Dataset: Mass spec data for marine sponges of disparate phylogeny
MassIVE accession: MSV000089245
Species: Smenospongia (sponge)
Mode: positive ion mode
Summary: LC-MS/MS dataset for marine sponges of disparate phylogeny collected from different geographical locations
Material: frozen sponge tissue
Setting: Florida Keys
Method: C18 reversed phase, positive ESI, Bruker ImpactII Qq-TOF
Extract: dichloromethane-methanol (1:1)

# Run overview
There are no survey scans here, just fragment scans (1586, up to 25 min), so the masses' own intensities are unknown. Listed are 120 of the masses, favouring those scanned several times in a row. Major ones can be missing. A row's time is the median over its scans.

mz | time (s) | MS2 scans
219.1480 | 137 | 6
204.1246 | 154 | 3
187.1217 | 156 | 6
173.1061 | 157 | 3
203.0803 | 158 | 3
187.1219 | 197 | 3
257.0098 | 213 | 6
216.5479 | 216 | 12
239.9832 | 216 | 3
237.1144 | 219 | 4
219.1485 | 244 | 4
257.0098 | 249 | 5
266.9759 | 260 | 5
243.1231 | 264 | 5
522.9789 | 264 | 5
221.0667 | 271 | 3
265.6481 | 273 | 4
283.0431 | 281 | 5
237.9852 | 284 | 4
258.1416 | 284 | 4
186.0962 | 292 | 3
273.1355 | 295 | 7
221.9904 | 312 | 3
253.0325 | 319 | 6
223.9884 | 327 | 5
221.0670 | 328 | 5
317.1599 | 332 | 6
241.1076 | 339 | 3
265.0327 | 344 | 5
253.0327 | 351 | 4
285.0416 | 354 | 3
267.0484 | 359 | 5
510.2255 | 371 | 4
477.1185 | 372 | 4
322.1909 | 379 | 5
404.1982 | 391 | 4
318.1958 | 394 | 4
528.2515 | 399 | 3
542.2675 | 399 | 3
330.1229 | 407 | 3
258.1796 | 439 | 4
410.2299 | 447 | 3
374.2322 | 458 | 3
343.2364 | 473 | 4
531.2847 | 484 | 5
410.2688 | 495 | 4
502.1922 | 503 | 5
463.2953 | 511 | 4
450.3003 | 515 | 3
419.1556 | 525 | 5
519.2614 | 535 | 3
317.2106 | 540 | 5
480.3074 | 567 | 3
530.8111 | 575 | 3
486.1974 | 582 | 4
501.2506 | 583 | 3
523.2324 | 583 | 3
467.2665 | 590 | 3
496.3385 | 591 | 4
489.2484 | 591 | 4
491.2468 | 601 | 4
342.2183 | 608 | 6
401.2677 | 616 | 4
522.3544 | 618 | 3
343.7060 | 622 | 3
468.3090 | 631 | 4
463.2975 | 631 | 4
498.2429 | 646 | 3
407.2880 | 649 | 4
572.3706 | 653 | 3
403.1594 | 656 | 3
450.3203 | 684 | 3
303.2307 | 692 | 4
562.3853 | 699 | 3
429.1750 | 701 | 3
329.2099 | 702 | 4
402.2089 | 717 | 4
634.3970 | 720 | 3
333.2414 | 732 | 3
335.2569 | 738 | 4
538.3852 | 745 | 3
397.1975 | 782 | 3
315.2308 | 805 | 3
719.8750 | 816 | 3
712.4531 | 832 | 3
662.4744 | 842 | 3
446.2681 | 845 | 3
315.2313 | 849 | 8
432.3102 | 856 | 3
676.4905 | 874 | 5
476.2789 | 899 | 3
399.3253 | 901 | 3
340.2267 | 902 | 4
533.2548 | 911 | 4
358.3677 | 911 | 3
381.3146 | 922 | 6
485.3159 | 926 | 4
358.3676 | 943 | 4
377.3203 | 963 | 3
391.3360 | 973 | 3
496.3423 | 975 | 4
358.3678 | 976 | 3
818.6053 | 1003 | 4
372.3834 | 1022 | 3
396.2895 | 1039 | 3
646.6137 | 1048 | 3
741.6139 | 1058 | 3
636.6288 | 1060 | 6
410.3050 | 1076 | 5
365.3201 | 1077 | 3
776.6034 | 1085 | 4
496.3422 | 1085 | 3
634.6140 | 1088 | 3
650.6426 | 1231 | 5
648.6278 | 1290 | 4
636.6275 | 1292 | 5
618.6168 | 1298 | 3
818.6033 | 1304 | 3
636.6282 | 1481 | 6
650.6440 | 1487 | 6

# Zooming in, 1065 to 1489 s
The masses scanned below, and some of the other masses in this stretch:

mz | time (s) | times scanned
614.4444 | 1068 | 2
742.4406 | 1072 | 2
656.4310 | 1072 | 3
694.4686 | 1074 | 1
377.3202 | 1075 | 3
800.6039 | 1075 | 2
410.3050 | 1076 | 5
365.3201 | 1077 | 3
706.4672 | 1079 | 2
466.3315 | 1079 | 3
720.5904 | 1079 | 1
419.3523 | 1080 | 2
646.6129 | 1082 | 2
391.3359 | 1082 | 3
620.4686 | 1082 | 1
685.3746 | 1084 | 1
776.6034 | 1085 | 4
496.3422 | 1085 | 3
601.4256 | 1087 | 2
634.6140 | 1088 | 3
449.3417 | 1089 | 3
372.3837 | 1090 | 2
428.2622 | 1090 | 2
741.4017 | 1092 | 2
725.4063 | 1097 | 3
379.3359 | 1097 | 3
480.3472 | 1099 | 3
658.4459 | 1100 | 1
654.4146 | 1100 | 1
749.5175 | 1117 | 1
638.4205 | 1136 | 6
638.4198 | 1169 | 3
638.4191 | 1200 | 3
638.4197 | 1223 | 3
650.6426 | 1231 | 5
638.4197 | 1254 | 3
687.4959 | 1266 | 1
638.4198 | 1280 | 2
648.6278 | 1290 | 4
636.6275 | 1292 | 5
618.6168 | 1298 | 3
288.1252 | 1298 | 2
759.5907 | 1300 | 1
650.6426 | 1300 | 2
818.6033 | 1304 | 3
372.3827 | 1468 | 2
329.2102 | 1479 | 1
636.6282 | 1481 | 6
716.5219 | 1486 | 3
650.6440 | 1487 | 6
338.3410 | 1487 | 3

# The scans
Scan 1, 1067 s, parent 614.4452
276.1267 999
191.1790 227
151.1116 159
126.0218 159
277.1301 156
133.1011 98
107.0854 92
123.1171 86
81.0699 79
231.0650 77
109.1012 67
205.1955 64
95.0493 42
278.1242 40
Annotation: Fragments with one fitting formula: 151.1116 C10H15O+, 133.1011 C10H13+, 123.1171 C9H15+, 109.1012 C8H13+, 107.0854 C8H11+, 81.0699 C6H9+. No formula scored well. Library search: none.

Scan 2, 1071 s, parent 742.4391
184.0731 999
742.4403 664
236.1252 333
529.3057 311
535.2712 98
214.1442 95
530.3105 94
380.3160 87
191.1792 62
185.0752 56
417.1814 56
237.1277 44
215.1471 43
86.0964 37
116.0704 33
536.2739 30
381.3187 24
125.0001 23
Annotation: [M+H]+ of PC 34:10, C42H64NO8P (rule-based lipid annotation).
Peaks: m/z 184.0731 C5H15NO4P+; m/z 214.1442 C11H20NO3+; m/z 380.3160 C23H42NO3+; m/z 417.1814 C23H30O5P+; m/z 529.3057 C31H46O5P+; m/z 742.4403 precursor

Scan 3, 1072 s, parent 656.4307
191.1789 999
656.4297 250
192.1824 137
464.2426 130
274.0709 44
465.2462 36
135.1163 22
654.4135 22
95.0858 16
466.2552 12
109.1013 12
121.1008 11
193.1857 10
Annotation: C42H58NO5+; most likely C42H57NO5 as [M+H]+. No structure assigned. Estimated probability 0.96. Class: Prenol lipids.
Peaks: m/z 274.0709 C14H12NO5+; m/z 464.2426 C28H34NO5+; m/z 656.4297 precursor

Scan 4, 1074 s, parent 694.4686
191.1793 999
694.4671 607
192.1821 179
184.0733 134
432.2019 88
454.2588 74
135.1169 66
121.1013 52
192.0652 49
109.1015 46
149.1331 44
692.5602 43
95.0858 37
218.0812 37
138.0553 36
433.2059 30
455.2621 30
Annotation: Fragments with one fitting formula: 135.1169 C10H15+, 121.1013 C9H13+. No formula scored well. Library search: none.

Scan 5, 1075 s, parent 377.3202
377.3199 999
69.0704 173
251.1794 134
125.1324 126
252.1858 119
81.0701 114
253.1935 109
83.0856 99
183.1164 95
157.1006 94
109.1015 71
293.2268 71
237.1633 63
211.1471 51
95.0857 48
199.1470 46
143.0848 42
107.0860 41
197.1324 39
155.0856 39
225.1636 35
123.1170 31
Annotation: C28H41+; most likely C28H44O2 as [M+H-2H2O]+. No structure assigned. Estimated probability 0.81. Class: Steroids and steroid derivatives.
Peaks: m/z 69.0704 C5H9+; m/z 81.0701 C6H9+; m/z 83.0856 C6H11+; m/z 95.0857 C7H11+; m/z 107.0860 C8H11+; m/z 109.1015 C8H13+; m/z 123.1170 C9H15+; m/z 125.1324 C9H17+; m/z 143.0848 C11H11+; m/z 155.0856 C12H11+; m/z 157.1006 C12H13+; m/z 183.1164 C14H15+; m/z 197.1324 C15H17+; m/z 199.1470 C15H19+; m/z 211.1471 C16H19+; m/z 225.1636 C17H21+; m/z 237.1633 C18H21+; m/z 251.1794 C19H23+; m/z 252.1858 C19H24+•; m/z 253.1935 C19H25+; m/z 293.2268 C22H29+ loss of C6H12; m/z 377.3199 precursor
Candidates for C28H44O2 [M+H-2H2O]+, with the chance of each: 5,6-Epoxyergosterol, CC(C)C(C)C=CC(C)C1CCC2C3=CC4OC45CC(O)CCC5(C)C3CCC21C (0.13); CC(C)C(C)C=CC(C)C1CCC2C3=CCC4(O)CC(O)CCC4(C)C3=CCC21C (in silico) (0.04); CC(C)C(C)C=CC(C)C1CCC2C3=CC(O)C4=CC(O)CCC4(C)C3CCC21C (in silico) (0.04); something else (0.79)

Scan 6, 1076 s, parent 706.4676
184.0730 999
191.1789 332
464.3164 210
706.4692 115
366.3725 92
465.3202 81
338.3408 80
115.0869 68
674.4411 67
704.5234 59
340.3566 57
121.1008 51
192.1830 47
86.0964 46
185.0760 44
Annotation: Fragments with one fitting formula: 121.1008 C9H13+, 115.0869 C5H11N2O+. No formula scored well. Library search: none.

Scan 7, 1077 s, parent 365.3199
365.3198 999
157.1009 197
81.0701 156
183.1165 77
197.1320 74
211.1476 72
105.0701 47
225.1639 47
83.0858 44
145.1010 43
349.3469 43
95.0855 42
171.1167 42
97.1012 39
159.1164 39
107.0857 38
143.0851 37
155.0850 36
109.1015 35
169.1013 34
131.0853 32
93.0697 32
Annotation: Best ion formula, uncertain: C27H41+. Estimated probability 0.70. Class: Steroids and steroid derivatives.
Peaks: m/z 81.0701 C6H9+; m/z 83.0858 C6H11+; m/z 93.0697 C7H9+; m/z 95.0855 C7H11+; m/z 97.1012 C7H13+; m/z 105.0701 C8H9+; m/z 107.0857 C8H11+; m/z 109.1015 C8H13+; m/z 131.0853 C10H11+; m/z 143.0851 C11H11+; m/z 145.1010 C11H13+; m/z 155.0850 C12H11+; m/z 157.1009 C12H13+; m/z 159.1164 C12H15+; m/z 169.1013 C13H13+; m/z 171.1167 C13H15+; m/z 183.1165 C14H15+; m/z 197.1320 C15H17+; m/z 211.1476 C16H19+; m/z 225.1639 C17H21+; m/z 365.3198 precursor

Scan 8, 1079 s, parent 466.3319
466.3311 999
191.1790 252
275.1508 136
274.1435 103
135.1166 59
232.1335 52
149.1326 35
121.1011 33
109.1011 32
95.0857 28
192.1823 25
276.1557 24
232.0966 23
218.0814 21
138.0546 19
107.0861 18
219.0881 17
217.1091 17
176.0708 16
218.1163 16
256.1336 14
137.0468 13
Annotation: Fragments with one fitting formula: 149.1326 C11H17+, 135.1166 C10H15+, 121.1011 C9H13+, 109.1011 C8H13+, 95.0857 C7H11+. Ranked ion formulas (unconfirmed): C30H44NO3+ 0.47. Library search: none.

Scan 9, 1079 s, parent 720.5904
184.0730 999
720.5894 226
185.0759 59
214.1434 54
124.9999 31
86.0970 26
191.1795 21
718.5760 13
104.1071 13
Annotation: Lipid: PC O-32:0 (C40H82NO7P, [M+H]+).
Peaks: m/z 184.0730 C5H15NO4P+; m/z 214.1434 C11H20NO3+; m/z 720.5894 precursor

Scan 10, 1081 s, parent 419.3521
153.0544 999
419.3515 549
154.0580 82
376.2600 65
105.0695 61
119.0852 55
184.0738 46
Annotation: C27H47O3+; most likely C27H46O3 as [M+H]+. No structure assigned. This scan alone may not settle the call. Estimated probability 0.85.
Peaks: m/z 105.0695 C8H9+; m/z 119.0852 C9H11+; m/z 153.0544 C8H9O3+; m/z 419.3515 precursor
Candidates for C27H46O3 [M+H]+, with the chance of each: CCCCCCCCCCCCCCCCCCCCC1=CC(=O)C=C(OC)C1=O (in silico) (0.07); COc1c(O)cc(O)cc1CCC(C)CCCC(C)CCCC(C)CCC=C(C)C (0.03); something else (0.90)

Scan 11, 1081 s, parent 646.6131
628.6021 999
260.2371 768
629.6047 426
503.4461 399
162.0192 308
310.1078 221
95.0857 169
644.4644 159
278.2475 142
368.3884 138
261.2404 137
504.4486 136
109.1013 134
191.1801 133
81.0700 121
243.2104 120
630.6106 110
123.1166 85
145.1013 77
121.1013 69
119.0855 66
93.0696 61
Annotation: C42H80NO3+; most likely C42H79NO3 as [M+H]+. No structure assigned. Estimated probability 0.99.
Peaks: m/z 81.0700 C6H9+; m/z 93.0696 C7H9+; m/z 95.0857 C7H11+; m/z 109.1013 C8H13+; m/z 119.0855 C9H11+; m/z 121.1013 C9H13+; m/z 123.1166 C9H15+; m/z 145.1013 C11H13+; m/z 243.2104 C18H27+; m/z 260.2371 C18H30N+; m/z 278.2475 C18H32NO+; m/z 368.3884 C24H50NO+; m/z 503.4461 C33H59O3+; m/z 628.6021 C42H78NO2+ loss of H2O

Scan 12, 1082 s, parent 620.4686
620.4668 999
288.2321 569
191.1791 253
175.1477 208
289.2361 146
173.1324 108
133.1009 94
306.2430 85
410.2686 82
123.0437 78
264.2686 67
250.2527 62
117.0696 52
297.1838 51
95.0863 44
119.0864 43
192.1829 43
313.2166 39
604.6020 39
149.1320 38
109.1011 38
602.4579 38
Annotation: Best ion formula, uncertain: C40H62NO4+. Estimated probability 0.75.
Peaks: m/z 109.1011 C8H13+; m/z 117.0696 C9H9+; m/z 123.0437 C7H7O2+; m/z 133.1009 C10H13+; m/z 149.1320 C11H17+; m/z 173.1324 C13H17+; m/z 175.1477 C13H19+; m/z 250.2527 C17H32N+; m/z 264.2686 C18H34N+; m/z 288.2321 C19H30NO+; m/z 297.1838 C20H25O2+; m/z 306.2430 C19H32NO2+; m/z 313.2166 C21H29O2+; m/z 410.2686 C26H36NO3+; m/z 602.4579 C40H60NO3+ loss of H2O; m/z 620.4668 precursor
Candidates for C40H61NO4 [M+H]+, with the chance of each: CC1=CCCC2C1(C)CCC(C)C2(C)CCC(=CN1C(=O)CC(=CCC2(C)C(C)CCC3(C)C(C)CCCC23)C1=O)CC(=O)O (in silico) (0.11); something else (0.89)

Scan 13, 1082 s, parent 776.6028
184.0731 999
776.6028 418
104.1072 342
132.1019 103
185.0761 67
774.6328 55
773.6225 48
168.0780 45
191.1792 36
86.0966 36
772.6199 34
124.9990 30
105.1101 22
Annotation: Fragments with one fitting formula: 132.1019 C6H14NO2+, 104.1072 C5H14NO+. No formula scored well. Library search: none.

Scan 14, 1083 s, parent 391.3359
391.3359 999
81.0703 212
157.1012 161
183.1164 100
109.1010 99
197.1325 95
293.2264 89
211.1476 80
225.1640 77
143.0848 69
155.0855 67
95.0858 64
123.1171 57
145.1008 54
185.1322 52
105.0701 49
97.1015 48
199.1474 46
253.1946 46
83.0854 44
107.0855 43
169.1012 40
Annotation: Best ion formula, uncertain: C29H43+. Estimated probability 0.76. Class: Steroids and steroid derivatives.
Peaks: m/z 81.0703 C6H9+; m/z 83.0854 C6H11+; m/z 95.0858 C7H11+; m/z 97.1015 C7H13+; m/z 105.0701 C8H9+; m/z 107.0855 C8H11+; m/z 109.1010 C8H13+; m/z 123.1171 C9H15+; m/z 143.0848 C11H11+; m/z 145.1008 C11H13+; m/z 155.0855 C12H11+; m/z 157.1012 C12H13+; m/z 169.1012 C13H13+; m/z 183.1164 C14H15+; m/z 185.1322 C14H17+; m/z 197.1325 C15H17+; m/z 199.1474 C15H19+; m/z 211.1476 C16H19+; m/z 225.1640 C17H21+; m/z 253.1946 C19H25+; m/z 293.2264 C22H29+ loss of C7H14; m/z 391.3359 precursor

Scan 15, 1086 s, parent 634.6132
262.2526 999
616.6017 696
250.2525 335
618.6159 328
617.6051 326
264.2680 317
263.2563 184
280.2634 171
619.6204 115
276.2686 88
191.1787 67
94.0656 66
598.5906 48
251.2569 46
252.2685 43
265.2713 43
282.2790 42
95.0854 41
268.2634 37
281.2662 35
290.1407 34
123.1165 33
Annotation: Cer 41:2;O2, C41H79NO3, [M+H]+; ceramide by its class-specific fragments. Sum composition; the individual chains are not resolved.
Peaks: m/z 94.0656 C6H8N+; m/z 95.0854 C7H11+; m/z 250.2525 C17H32N+; m/z 252.2685 C17H34N+; m/z 262.2526 C18H32N+; m/z 264.2680 C18H34N+; m/z 276.2686 C19H34N+; m/z 280.2634 C18H34NO+; m/z 282.2790 C18H36NO+; m/z 598.5906 C41H76NO+ loss of 2 H2O; m/z 616.6017 C41H78NO2+ loss of H2O

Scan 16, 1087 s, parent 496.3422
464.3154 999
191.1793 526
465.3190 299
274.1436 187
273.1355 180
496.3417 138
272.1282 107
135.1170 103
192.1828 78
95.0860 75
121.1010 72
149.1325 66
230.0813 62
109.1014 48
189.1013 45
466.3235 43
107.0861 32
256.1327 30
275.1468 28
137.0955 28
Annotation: C31H46NO4+; most likely C31H45NO4 as [M+H]+. No structure assigned. Estimated probability 0.75.
Peaks: m/z 95.0860 C7H11+; m/z 109.1014 C8H13+; m/z 121.1010 C9H13+; m/z 135.1170 C10H15+; m/z 149.1325 C11H17+; m/z 230.0813 C13H12NO3+; m/z 272.1282 C16H18NO3+; m/z 273.1355 C16H19NO3+•; m/z 274.1436 C16H20NO3+; m/z 464.3154 C30H42NO3+ loss of CH4O; m/z 496.3417 precursor

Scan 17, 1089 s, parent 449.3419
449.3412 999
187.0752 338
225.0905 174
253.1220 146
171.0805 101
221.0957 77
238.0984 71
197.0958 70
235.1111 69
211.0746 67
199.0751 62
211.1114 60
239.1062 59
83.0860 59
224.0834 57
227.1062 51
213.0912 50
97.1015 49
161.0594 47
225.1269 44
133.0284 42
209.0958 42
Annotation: C31H45O2+; most likely C31H44O2 as [M+H]+. No structure assigned. Estimated probability 0.70. Class: Prenol lipids.
Peaks: m/z 83.0860 C6H11+; m/z 97.1015 C7H13+; m/z 133.0284 C8H5O2+; m/z 161.0594 C10H9O2+; m/z 171.0805 C12H11O+; m/z 187.0752 C12H11O2+; m/z 197.0958 C14H13O+; m/z 199.0751 C13H11O2+; m/z 209.0958 C15H13O+; m/z 211.0746 C14H11O2+; m/z 211.1114 C15H15O+; m/z 213.0912 C14H13O2+; m/z 221.0957 C16H13O+; m/z 224.0834 C15H12O2+•; m/z 225.0905 C15H13O2+; m/z 225.1269 C16H17O+; m/z 227.1062 C15H15O2+; m/z 235.1111 C17H15O+; m/z 238.0984 C16H14O2+•; m/z 239.1062 C16H15O2+; m/z 253.1220 C17H17O2+; m/z 449.3412 precursor

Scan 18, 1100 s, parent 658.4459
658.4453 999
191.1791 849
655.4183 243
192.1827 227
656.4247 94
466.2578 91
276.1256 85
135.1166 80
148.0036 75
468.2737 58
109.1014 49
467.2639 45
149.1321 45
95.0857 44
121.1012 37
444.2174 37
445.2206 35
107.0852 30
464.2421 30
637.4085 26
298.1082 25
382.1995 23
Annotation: Fragments with one fitting formula: 149.1321 C11H17+, 135.1166 C10H15+, 109.1014 C8H13+, 95.0857 C7H11+. No formula scored well. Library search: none.

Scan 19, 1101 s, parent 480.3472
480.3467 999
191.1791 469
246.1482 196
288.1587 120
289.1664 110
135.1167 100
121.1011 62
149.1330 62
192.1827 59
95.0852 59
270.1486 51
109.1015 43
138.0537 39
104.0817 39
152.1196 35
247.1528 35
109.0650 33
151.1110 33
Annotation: Best ion formula, uncertain: C31H46NO3+. Estimated probability 0.67.
Peaks: m/z 95.0852 C7H11+; m/z 109.0650 C7H9O+; m/z 109.1015 C8H13+; m/z 121.1011 C9H13+; m/z 135.1167 C10H15+; m/z 138.0537 C7H8NO2+; m/z 149.1330 C11H17+; m/z 151.1110 C10H15O+; m/z 246.1482 C15H20NO2+; m/z 270.1486 C17H20NO2+; m/z 288.1587 C17H22NO3+; m/z 289.1664 C17H23NO3+•; m/z 480.3467 precursor

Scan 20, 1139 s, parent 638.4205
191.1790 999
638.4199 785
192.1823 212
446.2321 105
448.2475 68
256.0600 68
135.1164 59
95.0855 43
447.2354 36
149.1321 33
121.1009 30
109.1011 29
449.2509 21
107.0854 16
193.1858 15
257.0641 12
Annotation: C42H56NO4+; most likely C42H55NO4 as [M+H]+. No structure assigned. Estimated probability 0.77. Class: Prenol lipids.
Peaks: m/z 95.0855 C7H11+; m/z 135.1164 C10H15+; m/z 256.0600 C14H10NO4+; m/z 446.2321 C28H32NO4+; m/z 448.2475 C28H34NO4+; m/z 638.4199 precursor

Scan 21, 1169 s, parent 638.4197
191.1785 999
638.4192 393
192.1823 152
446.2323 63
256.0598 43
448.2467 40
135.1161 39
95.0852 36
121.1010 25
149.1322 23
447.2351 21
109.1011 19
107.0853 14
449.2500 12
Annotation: Best ion formula, uncertain: C42H56NO4+. Estimated probability 0.79. Class: Prenol lipids.
Peaks: m/z 256.0598 C14H10NO4+; m/z 446.2323 C28H32NO4+; m/z 448.2467 C28H34NO4+; m/z 638.4192 precursor

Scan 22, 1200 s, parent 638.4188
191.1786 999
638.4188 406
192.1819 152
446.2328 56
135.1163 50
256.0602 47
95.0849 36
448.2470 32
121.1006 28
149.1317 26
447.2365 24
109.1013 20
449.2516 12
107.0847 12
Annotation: Best ion formula, uncertain: C42H56NO4+. Estimated probability 0.79. Class: Prenol lipids.
Peaks: m/z 135.1163 C10H15+; m/z 256.0602 C14H10NO4+; m/z 446.2328 C28H32NO4+; m/z 638.4188 precursor

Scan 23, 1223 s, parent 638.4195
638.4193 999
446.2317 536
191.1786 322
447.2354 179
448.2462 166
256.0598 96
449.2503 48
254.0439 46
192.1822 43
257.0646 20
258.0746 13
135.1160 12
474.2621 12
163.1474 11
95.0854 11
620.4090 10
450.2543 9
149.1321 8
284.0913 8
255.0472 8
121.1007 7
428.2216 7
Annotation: C42H56NO4+; most likely C42H55NO4 as [M+H]+. No structure assigned. Estimated probability 0.74.
Peaks: m/z 254.0439 C14H8NO4+; m/z 256.0598 C14H10NO4+; m/z 446.2317 C28H32NO4+; m/z 448.2462 C28H34NO4+; m/z 638.4193 precursor

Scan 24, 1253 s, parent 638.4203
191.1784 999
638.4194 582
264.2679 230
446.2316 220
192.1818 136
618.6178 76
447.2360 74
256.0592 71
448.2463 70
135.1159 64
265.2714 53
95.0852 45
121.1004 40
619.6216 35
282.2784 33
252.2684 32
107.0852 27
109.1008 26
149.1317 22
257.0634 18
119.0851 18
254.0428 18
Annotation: C42H56NO4+; most likely C42H55NO4 as [M+H]+. No structure assigned. Estimated probability 0.75.
Peaks: m/z 95.0852 C7H11+; m/z 121.1004 C9H13+; m/z 135.1159 C10H15+; m/z 256.0592 C14H10NO4+; m/z 264.2679 C18H34N+; m/z 446.2316 C28H32NO4+; m/z 448.2463 C28H34NO4+; m/z 638.4194 precursor

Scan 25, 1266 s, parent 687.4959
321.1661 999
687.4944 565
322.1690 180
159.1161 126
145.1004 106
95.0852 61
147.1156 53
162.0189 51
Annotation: Fragments with one fitting formula: 159.1161 C12H15+, 147.1156 C11H15+, 145.1004 C11H13+, 95.0852 C7H11+. Ranked ion formulas (unconfirmed): C37H71N2O7S+ 0.17. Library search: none.

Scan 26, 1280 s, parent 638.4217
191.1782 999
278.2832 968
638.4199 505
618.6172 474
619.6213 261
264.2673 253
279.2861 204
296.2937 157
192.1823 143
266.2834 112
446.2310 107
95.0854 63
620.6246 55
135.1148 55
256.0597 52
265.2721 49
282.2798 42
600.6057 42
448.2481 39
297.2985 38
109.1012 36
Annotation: Best ion formula, uncertain: C42H56NO4+. This scan alone may not settle the call. Estimated probability 0.52.
Peaks: m/z 95.0854 C7H11+; m/z 256.0597 C14H10NO4+; m/z 264.2673 C18H34N+; m/z 266.2834 C18H36N+; m/z 278.2832 C19H36N+; m/z 282.2798 C18H36NO+; m/z 296.2937 C19H38NO+; m/z 446.2310 C28H32NO4+; m/z 638.4199 precursor

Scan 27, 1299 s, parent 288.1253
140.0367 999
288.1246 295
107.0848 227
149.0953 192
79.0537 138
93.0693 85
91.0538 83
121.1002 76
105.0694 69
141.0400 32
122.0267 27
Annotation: Best ion formula, uncertain: C13H22NO4S+. Estimated probability 0.57.
Peaks: m/z 79.0537 C6H7+; m/z 91.0538 C7H7+; m/z 93.0693 C7H9+; m/z 105.0694 C8H9+; m/z 107.0848 C8H11+; m/z 121.1002 C9H13+; m/z 140.0367 C3H10NO3S+; m/z 149.0953 C10H13O+; m/z 288.1246 precursor

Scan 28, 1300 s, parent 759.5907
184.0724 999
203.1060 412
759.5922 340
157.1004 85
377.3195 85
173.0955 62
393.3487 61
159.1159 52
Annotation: Ranked ion formulas (unconfirmed): C50H79O5+ 0.51; C43H84O8P+ 0.41. If right, neutral C50H78O5, [M+H]+. Assuming C50H79O5+: assigned product ions: 393.3487 C29H45+, 377.3195 C28H41+, 203.1060 C13H15O2+, 173.0955 C12H13O+, 159.1159 C12H15+, 157.1004 C12H13+. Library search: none.

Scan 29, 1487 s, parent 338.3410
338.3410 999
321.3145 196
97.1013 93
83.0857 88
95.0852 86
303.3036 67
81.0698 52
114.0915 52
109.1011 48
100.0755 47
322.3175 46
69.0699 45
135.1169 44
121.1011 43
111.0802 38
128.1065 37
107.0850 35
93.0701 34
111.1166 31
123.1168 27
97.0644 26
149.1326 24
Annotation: C22H44NO+; most likely C22H43NO as [M+H]+. No structure assigned. Estimated probability 0.95.
Peaks: m/z 69.0699 C5H9+; m/z 81.0698 C6H9+; m/z 83.0857 C6H11+; m/z 93.0701 C7H9+; m/z 95.0852 C7H11+; m/z 97.0644 C6H9O+; m/z 97.1013 C7H13+; m/z 100.0755 C5H10NO+; m/z 107.0850 C8H11+; m/z 109.1011 C8H13+; m/z 111.0802 C7H11O+; m/z 111.1166 C8H15+; m/z 114.0915 C6H12NO+; m/z 121.1011 C9H13+; m/z 123.1168 C9H15+; m/z 128.1065 C7H14NO+; m/z 135.1169 C10H15+; m/z 149.1326 C11H17+; m/z 303.3036 C22H39+ loss of H2O + NH3; m/z 321.3145 C22H41O+ loss of NH3; m/z 338.3410 precursor

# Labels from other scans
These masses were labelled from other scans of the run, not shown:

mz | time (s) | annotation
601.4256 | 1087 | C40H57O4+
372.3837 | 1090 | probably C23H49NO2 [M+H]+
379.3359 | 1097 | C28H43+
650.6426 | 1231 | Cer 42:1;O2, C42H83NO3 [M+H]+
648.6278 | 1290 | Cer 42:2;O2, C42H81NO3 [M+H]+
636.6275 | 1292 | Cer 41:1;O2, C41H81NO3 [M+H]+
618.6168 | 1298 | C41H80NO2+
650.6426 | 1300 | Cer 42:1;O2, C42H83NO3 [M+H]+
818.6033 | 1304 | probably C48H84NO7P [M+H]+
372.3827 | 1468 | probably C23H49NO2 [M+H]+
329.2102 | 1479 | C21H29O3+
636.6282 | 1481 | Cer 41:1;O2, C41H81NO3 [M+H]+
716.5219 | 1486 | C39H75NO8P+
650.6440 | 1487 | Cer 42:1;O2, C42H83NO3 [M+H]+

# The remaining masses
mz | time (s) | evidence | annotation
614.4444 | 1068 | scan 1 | unknown
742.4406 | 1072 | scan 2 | PC 34:10, C42H64NO8P [M+H]+
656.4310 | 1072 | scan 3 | probably C42H57NO5 [M+H]+
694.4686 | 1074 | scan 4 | unknown
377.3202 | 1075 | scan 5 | probably C28H44O2 [M+H-2H2O]+
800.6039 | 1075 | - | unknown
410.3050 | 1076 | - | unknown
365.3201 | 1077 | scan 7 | tentatively C27H41+
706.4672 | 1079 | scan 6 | unknown
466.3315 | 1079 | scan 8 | unknown
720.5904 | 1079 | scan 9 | PC O-32:0, C40H82NO7P [M+H]+
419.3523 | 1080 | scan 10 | probably C27H46O3 [M+H]+
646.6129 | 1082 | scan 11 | probably C42H79NO3 [M+H]+
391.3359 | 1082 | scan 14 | tentatively C29H43+
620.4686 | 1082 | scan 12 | tentatively C40H62NO4+
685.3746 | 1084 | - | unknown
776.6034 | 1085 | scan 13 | unknown
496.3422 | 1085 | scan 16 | probably C31H45NO4 [M+H]+
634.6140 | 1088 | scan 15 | Cer 41:2;O2, C41H79NO3 [M+H]+
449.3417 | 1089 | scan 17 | probably C31H44O2 [M+H]+
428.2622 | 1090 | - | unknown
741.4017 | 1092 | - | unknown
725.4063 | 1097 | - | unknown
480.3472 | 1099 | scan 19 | tentatively C31H46NO3+
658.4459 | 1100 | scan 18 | unknown
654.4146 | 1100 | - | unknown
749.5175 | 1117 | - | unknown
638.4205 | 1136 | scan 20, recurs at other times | probably C42H55NO4 [M+H]+ (perhaps background, or a peak's tail)
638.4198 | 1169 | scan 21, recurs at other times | tentatively C42H56NO4+ (perhaps background, or a peak's tail)
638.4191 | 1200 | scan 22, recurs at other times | tentatively C42H56NO4+ (perhaps background, or a peak's tail)
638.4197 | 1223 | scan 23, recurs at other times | probably C42H55NO4 [M+H]+ (perhaps background, or a peak's tail)
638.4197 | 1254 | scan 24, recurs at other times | probably C42H55NO4 [M+H]+ (perhaps background, or a peak's tail)
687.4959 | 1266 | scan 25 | unknown
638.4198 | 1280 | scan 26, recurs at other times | tentatively C42H56NO4+ (perhaps background, or a peak's tail)
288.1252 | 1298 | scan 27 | tentatively C13H22NO4S+
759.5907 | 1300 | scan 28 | unknown
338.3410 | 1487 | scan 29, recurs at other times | probably C22H43NO [M+H]+ (perhaps background, or a peak's tail)